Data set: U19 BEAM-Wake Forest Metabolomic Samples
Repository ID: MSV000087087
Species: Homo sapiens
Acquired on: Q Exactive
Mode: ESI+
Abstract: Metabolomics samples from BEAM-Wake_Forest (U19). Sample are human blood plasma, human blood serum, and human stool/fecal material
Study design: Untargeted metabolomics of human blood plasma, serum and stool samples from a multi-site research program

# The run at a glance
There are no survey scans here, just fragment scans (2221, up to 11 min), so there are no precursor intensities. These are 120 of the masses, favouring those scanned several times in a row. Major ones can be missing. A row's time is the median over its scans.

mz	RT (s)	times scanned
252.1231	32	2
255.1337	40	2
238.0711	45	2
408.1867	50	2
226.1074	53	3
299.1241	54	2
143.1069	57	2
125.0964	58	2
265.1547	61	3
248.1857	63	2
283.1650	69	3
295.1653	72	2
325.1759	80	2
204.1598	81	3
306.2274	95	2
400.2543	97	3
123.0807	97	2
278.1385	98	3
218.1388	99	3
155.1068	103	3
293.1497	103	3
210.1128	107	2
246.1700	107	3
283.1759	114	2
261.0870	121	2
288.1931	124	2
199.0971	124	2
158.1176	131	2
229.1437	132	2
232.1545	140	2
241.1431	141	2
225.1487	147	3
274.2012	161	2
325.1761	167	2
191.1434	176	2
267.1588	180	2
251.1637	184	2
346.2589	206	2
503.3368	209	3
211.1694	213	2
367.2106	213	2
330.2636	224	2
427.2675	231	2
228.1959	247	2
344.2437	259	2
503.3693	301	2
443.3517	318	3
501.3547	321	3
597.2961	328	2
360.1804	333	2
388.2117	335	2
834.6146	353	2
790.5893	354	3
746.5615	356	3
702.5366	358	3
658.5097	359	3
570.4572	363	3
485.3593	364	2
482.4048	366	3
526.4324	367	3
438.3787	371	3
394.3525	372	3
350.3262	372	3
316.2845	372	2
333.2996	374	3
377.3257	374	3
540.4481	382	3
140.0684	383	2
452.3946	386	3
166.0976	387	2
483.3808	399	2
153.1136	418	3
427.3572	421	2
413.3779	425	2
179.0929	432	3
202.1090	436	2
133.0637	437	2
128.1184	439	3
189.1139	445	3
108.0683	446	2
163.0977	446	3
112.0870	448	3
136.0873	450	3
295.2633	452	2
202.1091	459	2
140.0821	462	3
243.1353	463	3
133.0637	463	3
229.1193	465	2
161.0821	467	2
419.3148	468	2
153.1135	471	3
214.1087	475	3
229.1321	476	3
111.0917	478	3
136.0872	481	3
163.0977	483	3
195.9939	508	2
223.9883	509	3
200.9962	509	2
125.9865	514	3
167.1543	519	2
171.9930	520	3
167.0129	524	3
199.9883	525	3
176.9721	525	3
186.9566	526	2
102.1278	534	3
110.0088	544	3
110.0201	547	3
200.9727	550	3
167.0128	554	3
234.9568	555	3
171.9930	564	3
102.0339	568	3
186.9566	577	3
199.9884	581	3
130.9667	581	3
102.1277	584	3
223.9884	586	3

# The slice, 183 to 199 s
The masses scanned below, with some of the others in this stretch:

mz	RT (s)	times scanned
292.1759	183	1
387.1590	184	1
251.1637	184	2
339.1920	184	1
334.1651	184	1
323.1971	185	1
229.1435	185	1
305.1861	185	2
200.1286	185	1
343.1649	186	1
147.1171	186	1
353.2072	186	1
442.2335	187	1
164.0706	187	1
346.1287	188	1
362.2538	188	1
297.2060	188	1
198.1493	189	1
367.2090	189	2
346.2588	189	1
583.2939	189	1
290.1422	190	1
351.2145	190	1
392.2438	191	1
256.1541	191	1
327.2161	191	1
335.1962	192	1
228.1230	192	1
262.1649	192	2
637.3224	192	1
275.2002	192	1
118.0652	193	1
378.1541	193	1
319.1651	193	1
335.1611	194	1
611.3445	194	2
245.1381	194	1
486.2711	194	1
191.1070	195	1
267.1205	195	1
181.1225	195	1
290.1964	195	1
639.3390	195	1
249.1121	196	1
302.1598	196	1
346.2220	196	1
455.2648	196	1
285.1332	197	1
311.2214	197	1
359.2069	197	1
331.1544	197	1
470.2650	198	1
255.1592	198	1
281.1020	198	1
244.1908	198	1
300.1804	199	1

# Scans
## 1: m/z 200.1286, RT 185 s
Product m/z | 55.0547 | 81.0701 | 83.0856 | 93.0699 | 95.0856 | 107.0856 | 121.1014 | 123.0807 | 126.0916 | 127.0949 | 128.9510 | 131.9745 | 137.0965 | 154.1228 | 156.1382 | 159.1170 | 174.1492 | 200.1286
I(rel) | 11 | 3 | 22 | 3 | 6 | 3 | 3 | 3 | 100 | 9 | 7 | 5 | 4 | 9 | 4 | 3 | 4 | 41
The ion is C10H18NO3+. Estimated probability 0.97.

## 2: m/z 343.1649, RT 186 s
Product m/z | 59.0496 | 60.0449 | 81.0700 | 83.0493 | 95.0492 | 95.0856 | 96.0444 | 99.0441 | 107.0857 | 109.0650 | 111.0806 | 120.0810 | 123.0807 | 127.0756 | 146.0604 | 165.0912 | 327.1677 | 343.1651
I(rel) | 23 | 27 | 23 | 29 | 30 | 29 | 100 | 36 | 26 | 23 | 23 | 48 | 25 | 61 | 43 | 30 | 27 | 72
Candidate ion formulas, none certain: C19H23N2O4+ 0.73. The first would be C19H22N2O4 as [M+H]+. Fragments with one fitting formula: 127.0756 C7H11O2+, 120.0810 C8H10N+, 99.0441 C5H7O2+, 96.0444 C5H6NO+, 95.0492 C6H7O+.

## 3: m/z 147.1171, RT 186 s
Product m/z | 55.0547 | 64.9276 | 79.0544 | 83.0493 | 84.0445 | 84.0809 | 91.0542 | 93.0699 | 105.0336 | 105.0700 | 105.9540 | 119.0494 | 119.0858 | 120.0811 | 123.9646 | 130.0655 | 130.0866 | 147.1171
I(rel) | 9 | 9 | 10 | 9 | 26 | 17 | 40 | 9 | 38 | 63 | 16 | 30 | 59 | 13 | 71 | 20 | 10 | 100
Mass differences fit C2H4 to 119.0858, C3H6 to 105.0700, C4H8 to 91.0542, C5H8 to 79.0544. Fragments with one fitting formula: 119.0858 C9H11+, 105.0700 C8H9+, 93.0699 C7H9+, 91.0542 C7H7+, 79.0544 C6H7+.

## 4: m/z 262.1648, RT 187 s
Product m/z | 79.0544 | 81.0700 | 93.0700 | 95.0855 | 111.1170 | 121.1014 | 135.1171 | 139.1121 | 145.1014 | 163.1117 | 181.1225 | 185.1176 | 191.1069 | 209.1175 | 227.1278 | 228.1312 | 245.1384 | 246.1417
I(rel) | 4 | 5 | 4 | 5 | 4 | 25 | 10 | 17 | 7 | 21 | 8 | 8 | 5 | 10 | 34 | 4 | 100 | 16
The ion is C12H24NO5+. Estimated probability 1.00.

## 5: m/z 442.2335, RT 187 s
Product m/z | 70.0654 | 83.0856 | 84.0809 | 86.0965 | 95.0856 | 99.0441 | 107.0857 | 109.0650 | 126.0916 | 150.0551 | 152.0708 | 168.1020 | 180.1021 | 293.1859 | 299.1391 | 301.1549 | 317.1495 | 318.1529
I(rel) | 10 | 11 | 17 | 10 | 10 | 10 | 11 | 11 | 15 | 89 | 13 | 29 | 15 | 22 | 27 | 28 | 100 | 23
The ion is C24H32N3O5+. Estimated probability 0.92.

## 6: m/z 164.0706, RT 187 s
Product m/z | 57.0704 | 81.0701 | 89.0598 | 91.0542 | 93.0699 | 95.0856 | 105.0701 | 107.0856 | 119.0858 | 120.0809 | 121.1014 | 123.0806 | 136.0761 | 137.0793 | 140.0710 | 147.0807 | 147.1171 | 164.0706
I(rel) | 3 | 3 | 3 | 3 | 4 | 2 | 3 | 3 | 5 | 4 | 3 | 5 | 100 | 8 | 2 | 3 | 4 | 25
The ion is C9H10NO2+. Estimated probability 0.98.
Chance of each structure for C9H11NO3 [M+H-H2O]+: 15% Tyrosine, NC(Cc1ccc(O)cc1)C(=O)O; 5% 2-(2-imino-6-oxocyclohexylidene)propanoic acid, CC(C(=O)O)=C1C(=N)CCCC1=O; 4% CC(=O)c1c(CO)cnc(C)c1O; 3% 3-Hydroxyphenylalanine, NC(Cc1cccc(O)c1)C(=O)O; 73% none of these

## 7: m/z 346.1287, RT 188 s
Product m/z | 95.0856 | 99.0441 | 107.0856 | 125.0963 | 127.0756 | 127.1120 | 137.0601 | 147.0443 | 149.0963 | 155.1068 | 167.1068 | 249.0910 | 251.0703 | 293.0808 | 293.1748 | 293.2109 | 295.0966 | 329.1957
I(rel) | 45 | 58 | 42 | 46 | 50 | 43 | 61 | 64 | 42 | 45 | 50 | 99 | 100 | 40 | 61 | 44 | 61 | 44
Tentative composition C18H20NO6+. Estimated probability 0.86.
Chance of each structure for C18H16O6 [M+NH4]+: 10% Frenolicin B, CCCC1OC2CC(=O)OC2C2=C1C(=O)c1c(O)cccc1C2=O; 90% none of these

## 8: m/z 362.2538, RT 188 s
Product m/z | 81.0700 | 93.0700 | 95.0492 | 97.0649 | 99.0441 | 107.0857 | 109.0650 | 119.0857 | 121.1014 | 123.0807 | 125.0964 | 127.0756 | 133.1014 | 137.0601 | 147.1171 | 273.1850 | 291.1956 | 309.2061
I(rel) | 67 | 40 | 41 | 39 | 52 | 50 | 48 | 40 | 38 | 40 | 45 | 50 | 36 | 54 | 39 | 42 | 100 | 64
The ion is C18H36NO6+. Estimated probability 0.98.

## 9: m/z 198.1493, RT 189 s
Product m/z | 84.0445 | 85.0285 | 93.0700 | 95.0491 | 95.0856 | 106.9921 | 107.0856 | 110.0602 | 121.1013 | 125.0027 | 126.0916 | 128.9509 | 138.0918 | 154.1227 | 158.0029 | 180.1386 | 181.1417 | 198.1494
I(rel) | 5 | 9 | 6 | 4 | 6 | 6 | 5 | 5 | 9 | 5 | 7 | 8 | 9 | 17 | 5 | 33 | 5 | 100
The ion is C11H20NO2+. Estimated probability 0.98.

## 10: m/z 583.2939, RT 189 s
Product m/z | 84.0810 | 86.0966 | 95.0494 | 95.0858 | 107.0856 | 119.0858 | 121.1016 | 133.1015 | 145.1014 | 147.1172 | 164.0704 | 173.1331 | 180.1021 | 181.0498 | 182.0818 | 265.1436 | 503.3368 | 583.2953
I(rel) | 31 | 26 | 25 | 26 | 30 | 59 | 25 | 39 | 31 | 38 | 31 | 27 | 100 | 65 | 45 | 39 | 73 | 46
Mass differences fit SO3 to 503.3368. Fragments with one fitting formula: 147.1172 C11H15+, 145.1014 C11H13+, 133.1015 C10H13+, 119.0858 C9H11+, 84.0810 C5H10N+.

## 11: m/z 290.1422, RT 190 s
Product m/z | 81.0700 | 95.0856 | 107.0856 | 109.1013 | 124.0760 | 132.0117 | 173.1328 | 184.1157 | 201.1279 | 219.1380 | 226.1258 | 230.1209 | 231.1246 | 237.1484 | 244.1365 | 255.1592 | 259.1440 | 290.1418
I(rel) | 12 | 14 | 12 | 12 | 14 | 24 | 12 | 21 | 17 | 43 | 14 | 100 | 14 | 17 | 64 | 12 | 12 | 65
Ion C13H24NO4S+, likely [M+H]+ of C13H23NO4S; structure open. Estimated probability 0.79.
Chance of each structure for C13H23NO4S [M+H]+: 5% CC(C)C1CCC2(CC1)CC(=O)OC2CS(N)(=O)=O; 4% CC1(C)CCCC2(CC1)CC(=O)OC2CS(N)(=O)=O; 3% CC(C)C1CCCC2(CC(=O)OC2CS(N)(=O)=O)C1; 88% none of these

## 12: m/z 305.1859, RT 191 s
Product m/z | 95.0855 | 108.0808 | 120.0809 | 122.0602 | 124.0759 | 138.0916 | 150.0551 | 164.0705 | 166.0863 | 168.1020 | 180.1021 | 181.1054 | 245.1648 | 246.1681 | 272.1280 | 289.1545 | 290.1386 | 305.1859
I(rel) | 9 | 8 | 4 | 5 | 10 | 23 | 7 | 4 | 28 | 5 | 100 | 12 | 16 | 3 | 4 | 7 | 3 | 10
The ion is C17H25N2O3+. Estimated probability 0.98.

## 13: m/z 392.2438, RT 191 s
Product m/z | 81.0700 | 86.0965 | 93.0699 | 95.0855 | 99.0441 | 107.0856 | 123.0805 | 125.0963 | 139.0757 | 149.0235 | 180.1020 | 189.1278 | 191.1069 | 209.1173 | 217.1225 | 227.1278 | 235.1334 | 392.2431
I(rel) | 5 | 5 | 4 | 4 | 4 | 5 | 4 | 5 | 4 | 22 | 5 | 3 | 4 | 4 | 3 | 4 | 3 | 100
Tentative composition C22H34NO5+. Estimated probability 0.77.

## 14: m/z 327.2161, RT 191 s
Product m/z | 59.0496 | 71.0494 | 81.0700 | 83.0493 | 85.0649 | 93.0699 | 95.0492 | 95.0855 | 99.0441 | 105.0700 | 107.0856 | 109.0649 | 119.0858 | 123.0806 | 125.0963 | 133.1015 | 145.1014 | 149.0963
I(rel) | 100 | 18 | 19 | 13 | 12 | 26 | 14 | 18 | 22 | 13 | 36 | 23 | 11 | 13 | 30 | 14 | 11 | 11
Ion C18H31O5+, likely [M+H]+ of C18H30O5; structure open. Estimated probability 0.84.

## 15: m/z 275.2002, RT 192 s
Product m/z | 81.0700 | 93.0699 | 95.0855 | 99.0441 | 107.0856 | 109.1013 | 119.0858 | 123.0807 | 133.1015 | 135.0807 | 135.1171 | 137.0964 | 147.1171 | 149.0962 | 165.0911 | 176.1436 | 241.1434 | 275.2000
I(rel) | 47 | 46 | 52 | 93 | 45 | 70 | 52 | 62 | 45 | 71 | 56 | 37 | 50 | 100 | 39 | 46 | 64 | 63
The ion is C18H27O2+. Estimated probability 1.00.

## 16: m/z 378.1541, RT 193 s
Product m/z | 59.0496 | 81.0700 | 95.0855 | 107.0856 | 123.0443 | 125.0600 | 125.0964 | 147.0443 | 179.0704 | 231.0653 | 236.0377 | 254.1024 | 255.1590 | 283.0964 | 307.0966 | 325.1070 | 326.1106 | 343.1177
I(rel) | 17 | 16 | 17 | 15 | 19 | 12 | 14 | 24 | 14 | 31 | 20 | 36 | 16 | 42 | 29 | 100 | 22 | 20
Tentative composition C19H24NO7+. Estimated probability 0.82.

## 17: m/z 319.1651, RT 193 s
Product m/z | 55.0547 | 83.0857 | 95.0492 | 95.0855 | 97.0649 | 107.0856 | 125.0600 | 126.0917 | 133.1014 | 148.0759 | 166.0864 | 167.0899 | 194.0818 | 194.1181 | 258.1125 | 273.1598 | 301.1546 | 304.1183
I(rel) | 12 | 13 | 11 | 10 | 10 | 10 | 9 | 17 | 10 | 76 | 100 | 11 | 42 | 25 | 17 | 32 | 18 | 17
Ion C17H23N2O4+, likely [M+H]+ of C17H22N2O4; structure open. Estimated probability 0.87.

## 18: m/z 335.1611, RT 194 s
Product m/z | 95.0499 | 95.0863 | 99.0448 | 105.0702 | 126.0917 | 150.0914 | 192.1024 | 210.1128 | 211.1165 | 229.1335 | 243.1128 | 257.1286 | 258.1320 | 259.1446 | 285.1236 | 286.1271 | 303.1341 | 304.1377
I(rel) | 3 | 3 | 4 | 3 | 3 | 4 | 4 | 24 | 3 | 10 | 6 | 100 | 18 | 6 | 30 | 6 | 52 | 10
Ion C17H23N2O5+, likely [M+H]+ of C17H22N2O5; structure open. Estimated probability 0.96.

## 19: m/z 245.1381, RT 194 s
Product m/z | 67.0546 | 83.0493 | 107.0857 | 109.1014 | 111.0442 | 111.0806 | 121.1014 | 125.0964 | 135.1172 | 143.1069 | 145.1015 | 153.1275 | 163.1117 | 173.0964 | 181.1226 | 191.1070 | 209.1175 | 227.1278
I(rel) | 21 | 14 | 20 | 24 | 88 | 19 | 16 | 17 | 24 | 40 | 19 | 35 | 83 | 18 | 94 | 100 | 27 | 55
Ion C12H21O5+, likely [M+H]+ of C12H20O5; structure open. Estimated probability 0.97.
Chance of each structure for C12H20O5 [M+H]+: 18% 4-Oxododecanedioic acid, O=C(O)CCCCCCCC(=O)CCC(=O)O; 82% none of these

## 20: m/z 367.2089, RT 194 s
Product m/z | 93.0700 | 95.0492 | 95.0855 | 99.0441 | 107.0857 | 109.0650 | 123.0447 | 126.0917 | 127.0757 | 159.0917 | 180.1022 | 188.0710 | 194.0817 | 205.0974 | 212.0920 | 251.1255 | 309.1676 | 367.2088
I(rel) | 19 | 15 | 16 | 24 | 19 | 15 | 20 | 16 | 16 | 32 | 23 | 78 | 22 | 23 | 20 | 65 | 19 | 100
Ion C16H27N6O4+; neutral C16H26N6O4, RDBE 7; structure open.

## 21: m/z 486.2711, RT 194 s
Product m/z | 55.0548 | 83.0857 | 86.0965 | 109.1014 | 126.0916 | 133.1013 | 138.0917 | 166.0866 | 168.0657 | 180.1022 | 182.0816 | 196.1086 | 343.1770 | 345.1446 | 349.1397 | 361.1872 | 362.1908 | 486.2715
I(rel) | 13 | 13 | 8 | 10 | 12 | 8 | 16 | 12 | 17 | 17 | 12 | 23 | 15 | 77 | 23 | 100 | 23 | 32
Fragments with one fitting formula: 168.0657 C8H10NO3+, 166.0866 C9H12NO2+, 138.0917 C8H12NO+, 83.0857 C6H11+, 55.0548 C4H7+.

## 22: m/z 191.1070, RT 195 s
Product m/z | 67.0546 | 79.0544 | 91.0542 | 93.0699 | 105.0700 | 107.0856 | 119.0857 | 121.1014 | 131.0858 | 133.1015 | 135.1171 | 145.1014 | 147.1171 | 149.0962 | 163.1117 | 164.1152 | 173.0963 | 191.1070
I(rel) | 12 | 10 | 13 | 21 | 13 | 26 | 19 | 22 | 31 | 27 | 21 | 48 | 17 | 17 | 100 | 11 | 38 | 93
The ion is C12H15O2+. Possibly formed in the source. Estimated probability 1.00.

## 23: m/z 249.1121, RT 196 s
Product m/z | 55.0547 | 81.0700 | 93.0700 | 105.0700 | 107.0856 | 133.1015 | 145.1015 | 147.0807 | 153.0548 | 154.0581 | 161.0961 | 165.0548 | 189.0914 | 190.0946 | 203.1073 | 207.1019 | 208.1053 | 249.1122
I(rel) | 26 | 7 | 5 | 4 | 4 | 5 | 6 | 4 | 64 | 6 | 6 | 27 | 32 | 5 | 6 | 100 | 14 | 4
The ion is C14H17O4+. Estimated probability 1.00.

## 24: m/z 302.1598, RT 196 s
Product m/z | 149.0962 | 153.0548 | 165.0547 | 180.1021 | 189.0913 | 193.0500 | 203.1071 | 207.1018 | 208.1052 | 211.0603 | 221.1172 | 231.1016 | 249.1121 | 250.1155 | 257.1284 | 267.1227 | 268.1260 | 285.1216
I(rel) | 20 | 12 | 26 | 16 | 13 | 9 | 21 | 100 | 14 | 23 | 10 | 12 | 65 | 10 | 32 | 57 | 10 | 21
Ion C14H24NO6+, likely [M+NH4]+ of C14H20O6; structure open. Estimated probability 1.00.
Chance of each structure for C14H20O6 [M+NH4]+: 13% Cc1c(CCCC(C)O)oc(CCC(=O)O)c1C(=O)O; 87% none of these

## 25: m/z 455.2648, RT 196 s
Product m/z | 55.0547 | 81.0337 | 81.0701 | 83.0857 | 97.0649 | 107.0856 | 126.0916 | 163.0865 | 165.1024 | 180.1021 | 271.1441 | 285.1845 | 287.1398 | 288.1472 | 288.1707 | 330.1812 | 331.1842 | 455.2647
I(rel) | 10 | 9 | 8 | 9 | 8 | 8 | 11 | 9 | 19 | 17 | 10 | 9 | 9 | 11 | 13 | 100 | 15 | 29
Tentative composition C25H35N4O4+. This scan alone may not settle the call. Estimated probability 0.88.

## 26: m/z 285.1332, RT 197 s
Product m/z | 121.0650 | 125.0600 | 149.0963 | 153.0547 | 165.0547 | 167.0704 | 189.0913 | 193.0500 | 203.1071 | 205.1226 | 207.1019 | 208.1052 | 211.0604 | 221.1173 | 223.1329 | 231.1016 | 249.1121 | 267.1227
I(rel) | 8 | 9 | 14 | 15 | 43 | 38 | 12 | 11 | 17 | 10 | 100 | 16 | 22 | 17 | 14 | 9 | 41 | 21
Elutes with scan 24, and together they fit one molecule, C14H20O6, as [M+NH4]+ there and [M+H]+ here. That would make the ion C14H21O6+.
Chance of each structure for C14H20O6 [M+H]+: 21% Cc1c(CCCC(C)O)oc(CCC(=O)O)c1C(=O)O; 79% none of these

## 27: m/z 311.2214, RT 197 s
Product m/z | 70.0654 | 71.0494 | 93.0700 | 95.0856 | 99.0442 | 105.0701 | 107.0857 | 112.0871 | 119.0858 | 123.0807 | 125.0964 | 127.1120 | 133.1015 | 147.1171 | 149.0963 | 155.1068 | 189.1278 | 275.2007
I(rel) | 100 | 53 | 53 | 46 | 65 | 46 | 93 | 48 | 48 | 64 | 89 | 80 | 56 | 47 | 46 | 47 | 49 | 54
Mass differences fit 2 H2O to 275.2007. Fragments with one fitting formula: 127.1120 C8H15O+, 125.0964 C8H13O+, 107.0857 C8H11+, 99.0442 C5H7O2+, 70.0654 C4H8N+.

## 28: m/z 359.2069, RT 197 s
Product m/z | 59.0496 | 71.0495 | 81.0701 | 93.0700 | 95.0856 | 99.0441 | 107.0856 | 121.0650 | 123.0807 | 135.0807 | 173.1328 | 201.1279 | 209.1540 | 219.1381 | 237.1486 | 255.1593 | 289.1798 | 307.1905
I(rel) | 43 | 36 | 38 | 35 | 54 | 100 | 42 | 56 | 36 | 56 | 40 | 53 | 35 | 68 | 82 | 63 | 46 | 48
Tentative composition C18H31O7+. Estimated probability 0.56.

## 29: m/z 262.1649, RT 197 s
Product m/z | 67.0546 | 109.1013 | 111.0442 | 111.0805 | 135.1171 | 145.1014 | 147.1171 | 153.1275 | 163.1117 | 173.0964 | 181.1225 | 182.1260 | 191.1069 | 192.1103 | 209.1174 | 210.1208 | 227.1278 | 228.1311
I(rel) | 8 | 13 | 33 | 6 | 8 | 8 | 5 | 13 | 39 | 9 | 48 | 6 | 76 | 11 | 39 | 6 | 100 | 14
Elutes with scan 19, and the two masses fit one molecule, C12H20O5, as [M+H]+ there and [M+NH4]+ here. The ion is then C12H24NO5+.

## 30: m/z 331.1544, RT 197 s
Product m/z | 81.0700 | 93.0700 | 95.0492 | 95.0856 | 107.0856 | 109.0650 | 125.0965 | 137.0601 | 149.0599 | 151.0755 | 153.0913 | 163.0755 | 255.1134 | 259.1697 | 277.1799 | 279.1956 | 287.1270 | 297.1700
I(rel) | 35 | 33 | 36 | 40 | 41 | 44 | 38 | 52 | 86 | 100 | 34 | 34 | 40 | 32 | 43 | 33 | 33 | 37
The ion is C19H23O5+. Estimated probability 0.99.

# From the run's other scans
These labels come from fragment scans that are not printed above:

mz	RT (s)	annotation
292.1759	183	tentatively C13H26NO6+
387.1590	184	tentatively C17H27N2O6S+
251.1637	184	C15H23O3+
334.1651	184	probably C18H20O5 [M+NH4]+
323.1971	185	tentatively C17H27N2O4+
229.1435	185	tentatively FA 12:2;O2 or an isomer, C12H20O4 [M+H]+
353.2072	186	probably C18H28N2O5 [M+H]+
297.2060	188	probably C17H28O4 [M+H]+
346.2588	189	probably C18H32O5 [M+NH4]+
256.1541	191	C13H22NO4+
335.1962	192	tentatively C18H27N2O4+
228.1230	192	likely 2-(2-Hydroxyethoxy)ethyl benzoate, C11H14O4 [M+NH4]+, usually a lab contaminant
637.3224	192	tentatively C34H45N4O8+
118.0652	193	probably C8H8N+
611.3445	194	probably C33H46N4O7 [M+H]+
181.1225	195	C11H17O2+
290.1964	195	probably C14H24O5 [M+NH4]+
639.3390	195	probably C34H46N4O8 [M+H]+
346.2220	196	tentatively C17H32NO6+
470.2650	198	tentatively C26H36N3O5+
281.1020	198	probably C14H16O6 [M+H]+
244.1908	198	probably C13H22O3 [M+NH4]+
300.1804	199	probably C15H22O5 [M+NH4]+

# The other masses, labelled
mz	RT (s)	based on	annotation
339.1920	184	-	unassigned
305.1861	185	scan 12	C17H25N2O3+
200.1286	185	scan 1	C10H18NO3+
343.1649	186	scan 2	unassigned
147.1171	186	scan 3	unassigned
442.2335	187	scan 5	C24H32N3O5+
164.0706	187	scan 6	C9H10NO2+
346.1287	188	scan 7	tentatively C18H20NO6+
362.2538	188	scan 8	C18H36NO6+
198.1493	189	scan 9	C11H20NO2+
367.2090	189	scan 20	C16H27N6O4+
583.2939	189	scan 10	unassigned
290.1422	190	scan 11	probably C13H23NO4S [M+H]+
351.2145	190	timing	probably [M+Na]+ of the molecule that gives 346.2588 (C18H32O5)
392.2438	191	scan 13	tentatively C22H34NO5+
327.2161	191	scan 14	probably C18H30O5 [M+H]+
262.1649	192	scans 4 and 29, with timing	probably [M+NH4]+ of the molecule that gives 245.1381 (C12H20O5)
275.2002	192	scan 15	C18H27O2+
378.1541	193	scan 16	tentatively C19H24NO7+
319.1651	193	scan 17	probably C17H22N2O4 [M+H]+
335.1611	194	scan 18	probably C17H22N2O5 [M+H]+
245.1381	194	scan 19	probably C12H20O5 [M+H]+
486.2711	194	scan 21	unassigned
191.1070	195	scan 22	C12H15O2+
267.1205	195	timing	probably [M+Na]+ of the molecule that gives 245.1381 (C12H20O5)
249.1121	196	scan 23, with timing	probably [M+H-2H2O]+ of the molecule that gives 285.1332 (C14H20O6)
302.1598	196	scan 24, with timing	probably [M+NH4]+ of the molecule that gives 285.1332 (C14H20O6)
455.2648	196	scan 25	tentatively C25H35N4O4+
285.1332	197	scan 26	probably C14H20O6 [M+H]+
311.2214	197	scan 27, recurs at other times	unassigned (perhaps background, or a peak's tail)
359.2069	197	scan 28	tentatively C18H31O7+
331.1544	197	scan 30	C19H23O5+
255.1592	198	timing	probably [M+H-H2O]+ of the molecule that gives 290.1964 (C14H24O5)

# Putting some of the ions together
- At 189 s, 2 masses probably come from one molecule, C18H32O5: 346.2588 [M+NH4]+ and 351.2145 [M+Na]+.
- At 194 s, 3 masses probably come from one molecule, C12H20O5: 245.1381 [M+H]+, 267.1205 [M+Na]+ and 262.1649 [M+NH4]+.
- At 195 s, 2 masses probably come from one molecule, C14H24O5: 290.1964 [M+NH4]+ and 255.1592 [M+H-H2O]+.
- At 197 s, 3 masses probably come from one molecule, C14H20O6: 285.1332 [M+H]+, 302.1598 [M+NH4]+ and 249.1121 [M+H-2H2O]+.